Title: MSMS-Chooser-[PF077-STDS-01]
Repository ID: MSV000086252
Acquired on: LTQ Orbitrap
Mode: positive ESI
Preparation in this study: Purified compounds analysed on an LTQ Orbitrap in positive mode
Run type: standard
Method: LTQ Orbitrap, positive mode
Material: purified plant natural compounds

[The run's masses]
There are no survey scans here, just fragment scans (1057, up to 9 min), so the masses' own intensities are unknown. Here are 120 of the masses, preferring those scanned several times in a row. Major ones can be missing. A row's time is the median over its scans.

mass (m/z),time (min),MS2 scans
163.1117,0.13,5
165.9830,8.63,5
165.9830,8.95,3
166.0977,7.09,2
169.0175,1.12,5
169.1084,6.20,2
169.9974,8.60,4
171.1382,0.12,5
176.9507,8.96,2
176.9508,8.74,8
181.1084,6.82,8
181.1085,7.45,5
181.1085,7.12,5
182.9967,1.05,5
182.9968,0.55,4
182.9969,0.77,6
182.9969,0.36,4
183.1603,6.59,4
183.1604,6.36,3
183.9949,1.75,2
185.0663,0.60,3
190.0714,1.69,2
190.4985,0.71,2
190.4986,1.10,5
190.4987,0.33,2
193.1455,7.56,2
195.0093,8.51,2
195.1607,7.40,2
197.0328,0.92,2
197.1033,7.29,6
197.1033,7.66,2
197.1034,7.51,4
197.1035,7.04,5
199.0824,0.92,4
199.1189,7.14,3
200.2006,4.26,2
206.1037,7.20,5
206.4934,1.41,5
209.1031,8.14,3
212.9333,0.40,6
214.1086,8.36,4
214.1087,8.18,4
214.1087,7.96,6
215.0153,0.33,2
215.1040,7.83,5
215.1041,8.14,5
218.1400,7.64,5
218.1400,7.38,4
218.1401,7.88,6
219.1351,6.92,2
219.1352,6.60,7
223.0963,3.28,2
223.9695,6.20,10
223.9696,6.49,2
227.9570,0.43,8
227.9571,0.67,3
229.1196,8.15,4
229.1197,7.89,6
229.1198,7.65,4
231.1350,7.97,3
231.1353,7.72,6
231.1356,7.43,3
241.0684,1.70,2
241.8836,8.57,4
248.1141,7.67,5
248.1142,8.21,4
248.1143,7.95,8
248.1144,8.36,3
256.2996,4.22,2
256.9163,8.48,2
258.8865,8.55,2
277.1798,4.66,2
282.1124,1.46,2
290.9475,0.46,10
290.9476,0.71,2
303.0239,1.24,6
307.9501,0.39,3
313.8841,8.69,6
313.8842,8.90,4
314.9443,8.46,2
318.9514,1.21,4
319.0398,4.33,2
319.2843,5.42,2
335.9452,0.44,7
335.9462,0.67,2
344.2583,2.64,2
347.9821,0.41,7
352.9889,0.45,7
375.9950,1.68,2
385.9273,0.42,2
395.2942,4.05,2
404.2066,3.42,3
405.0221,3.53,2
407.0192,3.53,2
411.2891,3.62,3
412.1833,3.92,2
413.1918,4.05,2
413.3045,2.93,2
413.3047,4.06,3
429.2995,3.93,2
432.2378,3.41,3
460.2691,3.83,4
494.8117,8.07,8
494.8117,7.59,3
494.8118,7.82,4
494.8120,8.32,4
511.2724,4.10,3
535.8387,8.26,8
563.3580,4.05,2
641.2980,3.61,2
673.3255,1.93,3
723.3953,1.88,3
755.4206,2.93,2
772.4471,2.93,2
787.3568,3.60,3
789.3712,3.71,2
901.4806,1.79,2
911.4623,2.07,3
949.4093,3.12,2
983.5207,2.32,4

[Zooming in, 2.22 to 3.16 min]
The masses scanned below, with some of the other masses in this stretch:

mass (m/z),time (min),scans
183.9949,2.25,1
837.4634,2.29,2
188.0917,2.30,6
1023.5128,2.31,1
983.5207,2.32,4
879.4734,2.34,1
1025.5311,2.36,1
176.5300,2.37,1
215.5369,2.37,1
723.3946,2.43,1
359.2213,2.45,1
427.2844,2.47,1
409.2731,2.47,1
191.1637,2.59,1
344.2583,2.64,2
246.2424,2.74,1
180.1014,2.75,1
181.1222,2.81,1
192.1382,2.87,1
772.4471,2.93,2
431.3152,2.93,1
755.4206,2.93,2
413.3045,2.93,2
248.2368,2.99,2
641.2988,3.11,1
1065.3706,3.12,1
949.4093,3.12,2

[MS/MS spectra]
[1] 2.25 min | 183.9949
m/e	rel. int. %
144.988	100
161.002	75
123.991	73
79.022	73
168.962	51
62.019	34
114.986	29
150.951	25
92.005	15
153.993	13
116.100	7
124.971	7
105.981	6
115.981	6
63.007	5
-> Reads as inorganic or metal-containing ion. This scan alone may not settle the call.

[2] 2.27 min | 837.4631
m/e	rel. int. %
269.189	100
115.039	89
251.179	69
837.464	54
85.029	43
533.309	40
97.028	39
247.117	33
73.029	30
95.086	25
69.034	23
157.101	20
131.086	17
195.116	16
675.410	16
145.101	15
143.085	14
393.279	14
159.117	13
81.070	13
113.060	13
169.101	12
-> Composition C44H69O15+; not identified further. Class: Steroids and steroid derivatives.
Peak assignments:
  837.464: precursor
  675.410: C38H59O10+ (C6H10O5 lost)
  533.309: C30H45O8+
  393.279: C27H37O2+
  269.189: C19H25O+
  251.179: C19H23+
  247.117: C11H19O6+
  195.116: C15H15+
  169.101: C13H13+
  159.117: C12H15+
  157.101: C12H13+
  145.101: C11H13+
  143.085: C11H11+
  131.086: C10H11+
  115.039: C5H7O3+
  113.060: C6H9O2+
  97.028: C5H5O2+
  95.086: C7H11+
  85.029: C4H5O2+
  81.070: C6H9+
  73.029: C3H5O2+
  69.034: C4H5O+

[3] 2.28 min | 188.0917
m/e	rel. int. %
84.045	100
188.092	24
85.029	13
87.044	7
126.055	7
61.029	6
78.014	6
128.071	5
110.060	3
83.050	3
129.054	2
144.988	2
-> Composition C8H14NO4+; not identified further.
Chance of each structure:
  2-(Acetylamino)-2,6-Dideoxy-Alpha-Galactopyranose, CC(=O)NC1C(O)OC(C)C(O)C1O as [M+H-H2O]+: 0.15
  CC1=NC2C(O1)OC(C)C(O)C2O as [M+H]+ (in silico): 0.06
  not listed: 0.79
Peak assignments:
  188.092: precursor
  128.071: C6H10NO2+ (C2H4O2 lost)
  126.055: C6H8NO2+ (C2H6O2 lost)
  87.044: C4H7O2+ (C4H7NO2 lost)
  85.029: C4H5O2+ (C4H9NO2 lost)
  84.045: C4H6NO+ (C4H8O3 lost)
  61.029: C2H5O2+ (C6H9NO2 lost)

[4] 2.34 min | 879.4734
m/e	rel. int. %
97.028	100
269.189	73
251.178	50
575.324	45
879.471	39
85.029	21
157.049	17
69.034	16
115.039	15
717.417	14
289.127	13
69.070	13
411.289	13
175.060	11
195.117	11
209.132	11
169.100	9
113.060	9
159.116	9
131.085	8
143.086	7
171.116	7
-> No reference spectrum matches. No confident formula. Precursor loses C6H10O5 to 717.417. Low-mass fragments fit 143.086 C11H11+, 131.085 C10H11+, 115.039 C5H7O3+, 85.029 C4H5O2+, 69.070 C5H9+.

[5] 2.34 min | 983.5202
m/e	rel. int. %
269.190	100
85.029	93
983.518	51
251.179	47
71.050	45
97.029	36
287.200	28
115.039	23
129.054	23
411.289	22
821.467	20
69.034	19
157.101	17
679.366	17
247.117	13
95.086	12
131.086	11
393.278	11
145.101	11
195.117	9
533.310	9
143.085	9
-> Likely formula C50H78O19 ([M+H]+, ion C50H79O19+).
Peak assignments:
  983.518: precursor
  821.467: C44H69O14+ (C6H10O5 lost)
  679.366: C36H55O12+
  411.289: C27H39O3+
  393.278: C27H37O2+
  287.200: C19H27O2+
  269.190: C19H25O+
  251.179: C19H23+
  247.117: C11H19O6+
  195.117: C15H15+
  157.101: C12H13+
  145.101: C11H13+
  143.085: C11H11+
  131.086: C10H11+
  129.054: C6H9O3+
  115.039: C5H7O3+
  97.029: C5H5O2+
  95.086: C7H11+
  85.029: C4H5O2+
  71.050: C4H7O+
  69.034: C4H5O+

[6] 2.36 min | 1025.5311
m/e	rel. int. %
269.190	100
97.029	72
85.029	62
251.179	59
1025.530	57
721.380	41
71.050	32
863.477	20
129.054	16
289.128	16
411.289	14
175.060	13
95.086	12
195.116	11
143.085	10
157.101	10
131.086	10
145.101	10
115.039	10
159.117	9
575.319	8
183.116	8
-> Tentative composition C52H81O20+.
Peak assignments:
  1025.530: precursor
  863.477: C46H71O15+ (C6H10O5 lost)
  575.319: C32H47O9+
  411.289: C27H39O3+
  289.128: C13H21O7+
  269.190: C19H25O+
  251.179: C19H23+
  195.116: C15H15+
  183.116: C14H15+
  175.060: C7H11O5+
  159.117: C12H15+
  157.101: C12H13+
  145.101: C11H13+
  143.085: C11H11+
  131.086: C10H11+
  129.054: C6H9O3+
  115.039: C5H7O3+
  97.029: C5H5O2+
  95.086: C7H11+
  85.029: C4H5O2+
  71.050: C4H7O+

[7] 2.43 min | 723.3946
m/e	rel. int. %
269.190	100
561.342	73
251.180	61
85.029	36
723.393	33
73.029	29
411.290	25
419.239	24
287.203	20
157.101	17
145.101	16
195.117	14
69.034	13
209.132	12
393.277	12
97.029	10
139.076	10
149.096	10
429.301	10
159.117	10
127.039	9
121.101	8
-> Likely formula C38H58O13 ([M+H]+, ion C38H59O13+). Class: Steroids and steroid derivatives.
Peak assignments:
  723.393: precursor
  561.342: C32H49O8+ (C6H10O5 lost)
  429.301: C27H41O4+
  419.239: C24H35O6+
  411.290: C27H39O3+
  393.277: C27H37O2+
  287.203: C19H27O2+
  269.190: C19H25O+
  251.180: C19H23+
  209.132: C16H17+
  195.117: C15H15+
  159.117: C12H15+
  157.101: C12H13+
  149.096: C10H13O+
  145.101: C11H13+
  139.076: C8H11O2+
  127.039: C6H7O3+
  121.101: C9H13+
  97.029: C5H5O2+
  85.029: C4H5O2+
  73.029: C3H5O2+
  69.034: C4H5O+

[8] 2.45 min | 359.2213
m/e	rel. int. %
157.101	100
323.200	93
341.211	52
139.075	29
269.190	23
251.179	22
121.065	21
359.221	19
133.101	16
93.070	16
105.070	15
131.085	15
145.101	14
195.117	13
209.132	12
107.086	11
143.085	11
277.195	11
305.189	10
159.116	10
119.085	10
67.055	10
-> Likely formula C22H30O4 ([M+H]+, ion C22H31O4+).
Chance of each structure for C22H30O4 [M+H]+:
  CC12CCC(O)C=C1C1OC1C1C2CCC2(C)C1CCC21CCC(=O)O1: 0.12
  C=C1C(=O)OC2CC3C4CC=C5CC(O)CC(O)C5(C)C4CCC3(C)C12 (in silico): 0.08
  Canrenoic acid, CC12CCC(=O)C=C1C=CC1C2CCC2(C)C1CCC2(O)CCC(=O)O: 0.05
  not listed: 0.75
Peak assignments:
  359.221: precursor
  341.211: C22H29O3+ (H2O lost)
  323.200: C22H27O2+ (2 H2O lost)
  305.189: C22H25O+ (3 H2O lost)
  277.195: C21H25+
  269.190: C19H25O+ (C3H6O3 lost)
  251.179: C19H23+ (C3H8O4 lost)
  209.132: C16H17+ (C6H14O4 lost)
  195.117: C15H15+ (C7H16O4 lost)
  159.116: C12H15+
  157.101: C12H13+
  145.101: C11H13+
  143.085: C11H11+
  139.075: C8H11O2+
  133.101: C10H13+
  131.085: C10H11+
  121.065: C8H9O+
  119.085: C9H11+
  107.086: C8H11+
  105.070: C8H9+
  93.070: C7H9+
  67.055: C5H7+

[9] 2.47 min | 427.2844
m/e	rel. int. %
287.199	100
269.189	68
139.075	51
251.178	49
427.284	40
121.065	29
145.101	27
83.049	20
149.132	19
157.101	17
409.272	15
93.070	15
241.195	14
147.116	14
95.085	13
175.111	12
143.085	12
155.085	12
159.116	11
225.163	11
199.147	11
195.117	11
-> Composition C27H39O4+; not identified further. Class: Steroids and steroid derivatives.
Peak assignments:
  427.284: precursor
  409.272: C27H37O3+ (H2O lost)
  287.199: C19H27O2+ (C8H12O2 lost)
  269.189: C19H25O+ (C8H14O3 lost)
  251.178: C19H23+ (C8H16O4 lost)
  241.195: C18H25+ (C9H14O4 lost)
  225.163: C17H21+
  199.147: C15H19+
  195.117: C15H15+
  175.111: C12H15O+
  159.116: C12H15+
  157.101: C12H13+
  155.085: C12H11+
  149.132: C11H17+
  147.116: C11H15+
  145.101: C11H13+
  143.085: C11H11+
  139.075: C8H11O2+
  121.065: C8H9O+
  95.085: C7H11+
  93.070: C7H9+
  83.049: C5H7O+

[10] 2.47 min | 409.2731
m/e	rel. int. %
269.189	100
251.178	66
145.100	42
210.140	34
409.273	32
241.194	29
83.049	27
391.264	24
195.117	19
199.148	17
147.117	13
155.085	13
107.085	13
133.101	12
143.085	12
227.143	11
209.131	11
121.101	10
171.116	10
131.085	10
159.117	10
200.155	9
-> Composition C27H37O3+; not identified further.
Peak assignments:
  409.273: precursor
  391.264: C27H35O2+ (H2O lost)
  269.189: C19H25O+ (C8H12O2 lost)
  251.178: C19H23+ (C8H14O3 lost)
  241.194: C18H25+ (C9H12O3 lost)
  227.143: C16H19O+ (C11H18O2 lost)
  209.131: C16H17+
  199.148: C15H19+
  195.117: C15H15+
  171.116: C13H15+
  159.117: C12H15+
  155.085: C12H11+
  147.117: C11H15+
  145.100: C11H13+
  143.085: C11H11+
  133.101: C10H13+
  131.085: C10H11+
  121.101: C9H13+
  107.085: C8H11+
  83.049: C5H7O+

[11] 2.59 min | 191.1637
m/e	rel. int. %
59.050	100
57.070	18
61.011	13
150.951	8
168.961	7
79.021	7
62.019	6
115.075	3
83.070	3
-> Likely formula C10H22O3 ([M+H]+, ion C10H23O3+).
Chance of each structure for C10H22O3 [M+H]+:
  3-(3-butoxypropoxy)propan-1-ol, CCCCOCCCOCCCO (in silico): 0.06
  1-(1-butoxypropan-2-yloxy)propan-2-ol, CCCCOCC(C)OCC(C)O: 0.05
  not listed: 0.89
Peak assignments:
  59.050: C3H7O+ (C7H16O2 lost)
  57.070: C4H9+ (C6H14O3 lost)

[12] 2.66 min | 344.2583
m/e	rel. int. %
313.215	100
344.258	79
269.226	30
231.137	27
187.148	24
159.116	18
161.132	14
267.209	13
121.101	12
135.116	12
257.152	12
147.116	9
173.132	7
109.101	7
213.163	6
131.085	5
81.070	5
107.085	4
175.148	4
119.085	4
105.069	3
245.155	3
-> Composition C22H34NO2+; not identified further.
Peak assignments:
  344.258: precursor
  313.215: C21H29O2+ (CH5N lost)
  269.226: C20H29+ (C2H5NO2 lost)
  267.209: C20H27+ (C2H7NO2 lost)
  257.152: C17H21O2+ (C5H13N lost)
  231.137: C15H19O2+ (C7H15N lost)
  213.163: C16H21+ (C6H13NO2 lost)
  187.148: C14H19+ (C8H15NO2 lost)
  175.148: C13H19+ (C9H15NO2 lost)
  173.132: C13H17+ (C9H17NO2 lost)
  161.132: C12H17+ (C10H17NO2 lost)
  159.116: C12H15+ (C10H19NO2 lost)
  147.116: C11H15+ (C11H19NO2 lost)
  135.116: C10H15+
  131.085: C10H11+
  121.101: C9H13+
  109.101: C8H13+
  107.085: C8H11+
  81.070: C6H9+

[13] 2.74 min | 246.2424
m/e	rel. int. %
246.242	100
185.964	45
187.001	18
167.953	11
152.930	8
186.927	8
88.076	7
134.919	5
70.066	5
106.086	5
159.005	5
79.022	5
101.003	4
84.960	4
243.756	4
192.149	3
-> Likely formula C14H28O2 ([M+NH4]+, ion C14H32NO2+).

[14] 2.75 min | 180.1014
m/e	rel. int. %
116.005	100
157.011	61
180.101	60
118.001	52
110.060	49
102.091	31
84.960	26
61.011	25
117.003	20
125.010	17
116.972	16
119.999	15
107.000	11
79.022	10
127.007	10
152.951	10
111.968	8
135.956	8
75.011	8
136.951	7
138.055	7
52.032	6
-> Tentative composition C10H14NO2+. Much of the strong signal is not assigned to this ion.

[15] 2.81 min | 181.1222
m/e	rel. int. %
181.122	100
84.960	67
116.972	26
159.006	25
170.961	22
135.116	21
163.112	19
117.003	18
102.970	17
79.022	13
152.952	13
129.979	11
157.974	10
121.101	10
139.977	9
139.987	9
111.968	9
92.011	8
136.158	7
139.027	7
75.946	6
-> Likely formula C11H16O2 ([M+H]+, ion C11H17O2+). Much of the strong signal is not assigned to this ion.

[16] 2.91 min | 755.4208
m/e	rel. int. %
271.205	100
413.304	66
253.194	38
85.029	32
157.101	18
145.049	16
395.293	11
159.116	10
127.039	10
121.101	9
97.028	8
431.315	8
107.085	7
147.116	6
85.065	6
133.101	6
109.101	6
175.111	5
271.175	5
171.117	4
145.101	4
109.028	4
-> Composition C39H63O14+; not identified further. Class: Steroids and steroid derivatives.
Peak assignments:
  431.315: C27H43O4+
  413.304: C27H41O3+
  395.293: C27H39O2+
  271.205: C19H27O+
  253.194: C19H25+
  175.111: C12H15O+
  171.117: C13H15+
  159.116: C12H15+
  157.101: C12H13+
  147.116: C11H15+
  145.101: C11H13+
  145.049: C6H9O4+
  133.101: C10H13+
  127.039: C6H7O3+
  121.101: C9H13+
  109.101: C8H13+
  107.085: C8H11+
  97.028: C5H5O2+
  85.065: C5H9O+
  85.029: C4H5O2+

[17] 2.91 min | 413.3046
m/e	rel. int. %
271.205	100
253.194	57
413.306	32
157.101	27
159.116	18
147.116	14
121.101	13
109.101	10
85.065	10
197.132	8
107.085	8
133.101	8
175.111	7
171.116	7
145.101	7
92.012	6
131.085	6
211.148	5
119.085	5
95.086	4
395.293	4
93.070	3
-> Composition C27H41O3+; not identified further. Class: Steroids and steroid derivatives.
Peak assignments:
  413.306: precursor
  271.205: C19H27O+ (C8H14O2 lost)
  253.194: C19H25+ (C8H16O3 lost)
  211.148: C16H19+
  197.132: C15H17+
  175.111: C12H15O+
  171.116: C13H15+
  159.116: C12H15+
  157.101: C12H13+
  147.116: C11H15+
  145.101: C11H13+
  133.101: C10H13+
  131.085: C10H11+
  121.101: C9H13+
  119.085: C9H11+
  109.101: C8H13+
  107.085: C8H11+
  95.086: C7H11+
  85.065: C5H9O+

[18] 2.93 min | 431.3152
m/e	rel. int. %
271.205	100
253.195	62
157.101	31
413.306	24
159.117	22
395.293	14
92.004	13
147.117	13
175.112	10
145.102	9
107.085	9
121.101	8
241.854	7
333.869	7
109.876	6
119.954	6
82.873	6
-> Composition C27H43O4+; not identified further. Another ion of the same compound would help confirm this.
Peak assignments:
  413.306: C27H41O3+ (H2O lost)
  395.293: C27H39O2+ (2 H2O lost)
  271.205: C19H27O+ (C8H16O3 lost)
  253.195: C19H25+ (C8H18O4 lost)
  175.112: C12H15O+
  159.117: C12H15+
  157.101: C12H13+
  147.117: C11H15+
  145.102: C11H13+
  121.101: C9H13+
  107.085: C8H11+

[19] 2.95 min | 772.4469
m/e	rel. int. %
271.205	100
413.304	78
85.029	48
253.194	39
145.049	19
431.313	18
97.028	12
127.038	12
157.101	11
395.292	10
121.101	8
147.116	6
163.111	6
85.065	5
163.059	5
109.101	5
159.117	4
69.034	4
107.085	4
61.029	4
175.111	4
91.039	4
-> Likely formula C39H62O14 ([M+NH4]+, ion C39H66NO14+). Class: Steroids and steroid derivatives.
Chance of each structure for C39H62O14 [M+NH4]+:
  C=C1CCC2(OC1)OC1CC3C4CCC5CC(OC6OC(CO)C(O)C(O)C6OC6OC(CO)C(O)C(O)C6O)CCC5(C)C4CC(O)C3(C)C1C2C: 0.10
  not listed: 0.90
Peak assignments:
  431.313: C27H43O4+
  413.304: C27H41O3+
  395.292: C27H39O2+
  271.205: C19H27O+
  253.194: C19H25+
  163.111: C11H15O+
  163.059: C6H11O5+
  159.117: C12H15+
  157.101: C12H13+
  147.116: C11H15+
  145.049: C6H9O4+
  127.038: C6H7O3+
  121.101: C9H13+
  109.101: C8H13+
  107.085: C8H11+
  97.028: C5H5O2+
  85.065: C5H9O+
  85.029: C4H5O2+
  69.034: C4H5O+

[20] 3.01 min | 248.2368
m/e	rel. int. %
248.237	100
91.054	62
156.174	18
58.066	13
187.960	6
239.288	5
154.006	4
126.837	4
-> [M]+ of C17H30N, probably Benzyl-dimethyl-octylammonium, CCCCCCCC[N+](C)(C)Cc1ccccc1.
Chance of each structure for C17H30N [M]+:
  Benzyl-dimethyl-octylammonium, CCCCCCCC[N+](C)(C)Cc1ccccc1: 0.76
  not listed: 0.24
Peak assignments:
  248.237: precursor
  156.174: C10H22N+ (C7H8 lost)
  91.054: C7H7+ benzyl/tropylium
  58.066: C3H8N+ dimethyliminium

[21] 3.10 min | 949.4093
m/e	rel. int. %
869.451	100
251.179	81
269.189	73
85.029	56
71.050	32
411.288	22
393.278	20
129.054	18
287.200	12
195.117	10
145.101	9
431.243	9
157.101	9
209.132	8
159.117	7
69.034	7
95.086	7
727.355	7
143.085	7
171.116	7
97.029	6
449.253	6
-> Tentative composition C44H69O20S+.
Peak assignments:
  869.451: C44H69O17+ (SO3 lost)
  411.288: C27H39O3+
  287.200: C19H27O2+
  269.189: C19H25O+
  251.179: C19H23+
  209.132: C16H17+
  195.117: C15H15+
  171.116: C13H15+
  159.117: C12H15+
  157.101: C12H13+
  145.101: C11H13+
  143.085: C11H11+
  129.054: C6H9O3+
  97.029: C5H5O2+
  95.086: C7H11+
  85.029: C4H5O2+
  71.050: C4H7O+
  69.034: C4H5O+

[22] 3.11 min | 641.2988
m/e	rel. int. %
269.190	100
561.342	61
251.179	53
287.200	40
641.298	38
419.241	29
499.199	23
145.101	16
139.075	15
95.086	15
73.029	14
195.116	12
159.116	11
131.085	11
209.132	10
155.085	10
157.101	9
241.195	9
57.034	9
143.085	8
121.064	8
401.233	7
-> Likely formula C32H48O11S ([M+H]+, ion C32H49O11S+).
Peak assignments:
  641.298: precursor
  561.342: C32H49O8+ (SO3 lost)
  499.199: C24H35O9S+ (C8H14O2 lost)
  419.241: C24H35O6+
  287.200: C19H27O2+
  269.190: C19H25O+
  251.179: C19H23+
  241.195: C18H25+
  209.132: C16H17+
  195.116: C15H15+
  159.116: C12H15+
  157.101: C12H13+
  155.085: C12H11+
  145.101: C11H13+
  143.085: C11H11+
  139.075: C8H11O2+
  131.085: C10H11+
  121.064: C8H9O+
  95.086: C7H11+
  73.029: C3H5O2+
  57.034: C3H5O+

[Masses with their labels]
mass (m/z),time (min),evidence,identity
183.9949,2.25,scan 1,probably an inorganic or metal-containing ion
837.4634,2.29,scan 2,C44H69O15+
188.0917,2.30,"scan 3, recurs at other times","C8H14NO4+ (perhaps background, or a peak's tail)"
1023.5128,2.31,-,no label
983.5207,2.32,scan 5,probably C50H78O19 [M+H]+
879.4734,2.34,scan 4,no label
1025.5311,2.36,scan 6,tentatively C52H81O20+
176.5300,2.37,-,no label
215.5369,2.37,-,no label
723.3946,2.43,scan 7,probably C38H58O13 [M+H]+
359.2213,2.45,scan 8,probably C22H30O4 [M+H]+
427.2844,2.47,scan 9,C27H39O4+
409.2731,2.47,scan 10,C27H37O3+
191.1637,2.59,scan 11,probably C10H22O3 [M+H]+
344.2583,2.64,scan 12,C22H34NO2+
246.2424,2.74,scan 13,probably C14H28O2 [M+NH4]+
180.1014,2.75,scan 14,tentatively C10H14NO2+ (the spectrum may be mixed)
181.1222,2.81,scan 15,probably C11H16O2 [M+H]+ (the spectrum may be mixed)
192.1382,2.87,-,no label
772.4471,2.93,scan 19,probably C39H62O14 [M+NH4]+
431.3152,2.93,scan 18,probably C27H43O4+
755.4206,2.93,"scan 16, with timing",probably [M+H]+ of the molecule that gives 772.4471 (C39H62O14)
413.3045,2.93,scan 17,C27H41O3+
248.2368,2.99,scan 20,"likely Benzyl-dimethyl-octylammonium, C17H30N [M]+, usually a lab contaminant"
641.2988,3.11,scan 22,probably C32H48O11S [M+H]+
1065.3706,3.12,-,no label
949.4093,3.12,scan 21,tentatively C44H69O20S+

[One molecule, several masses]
- At 2.93 min, 2 masses probably come from one molecule, C39H62O14: 772.4471 [M+NH4]+ and 755.4206 [M+H]+.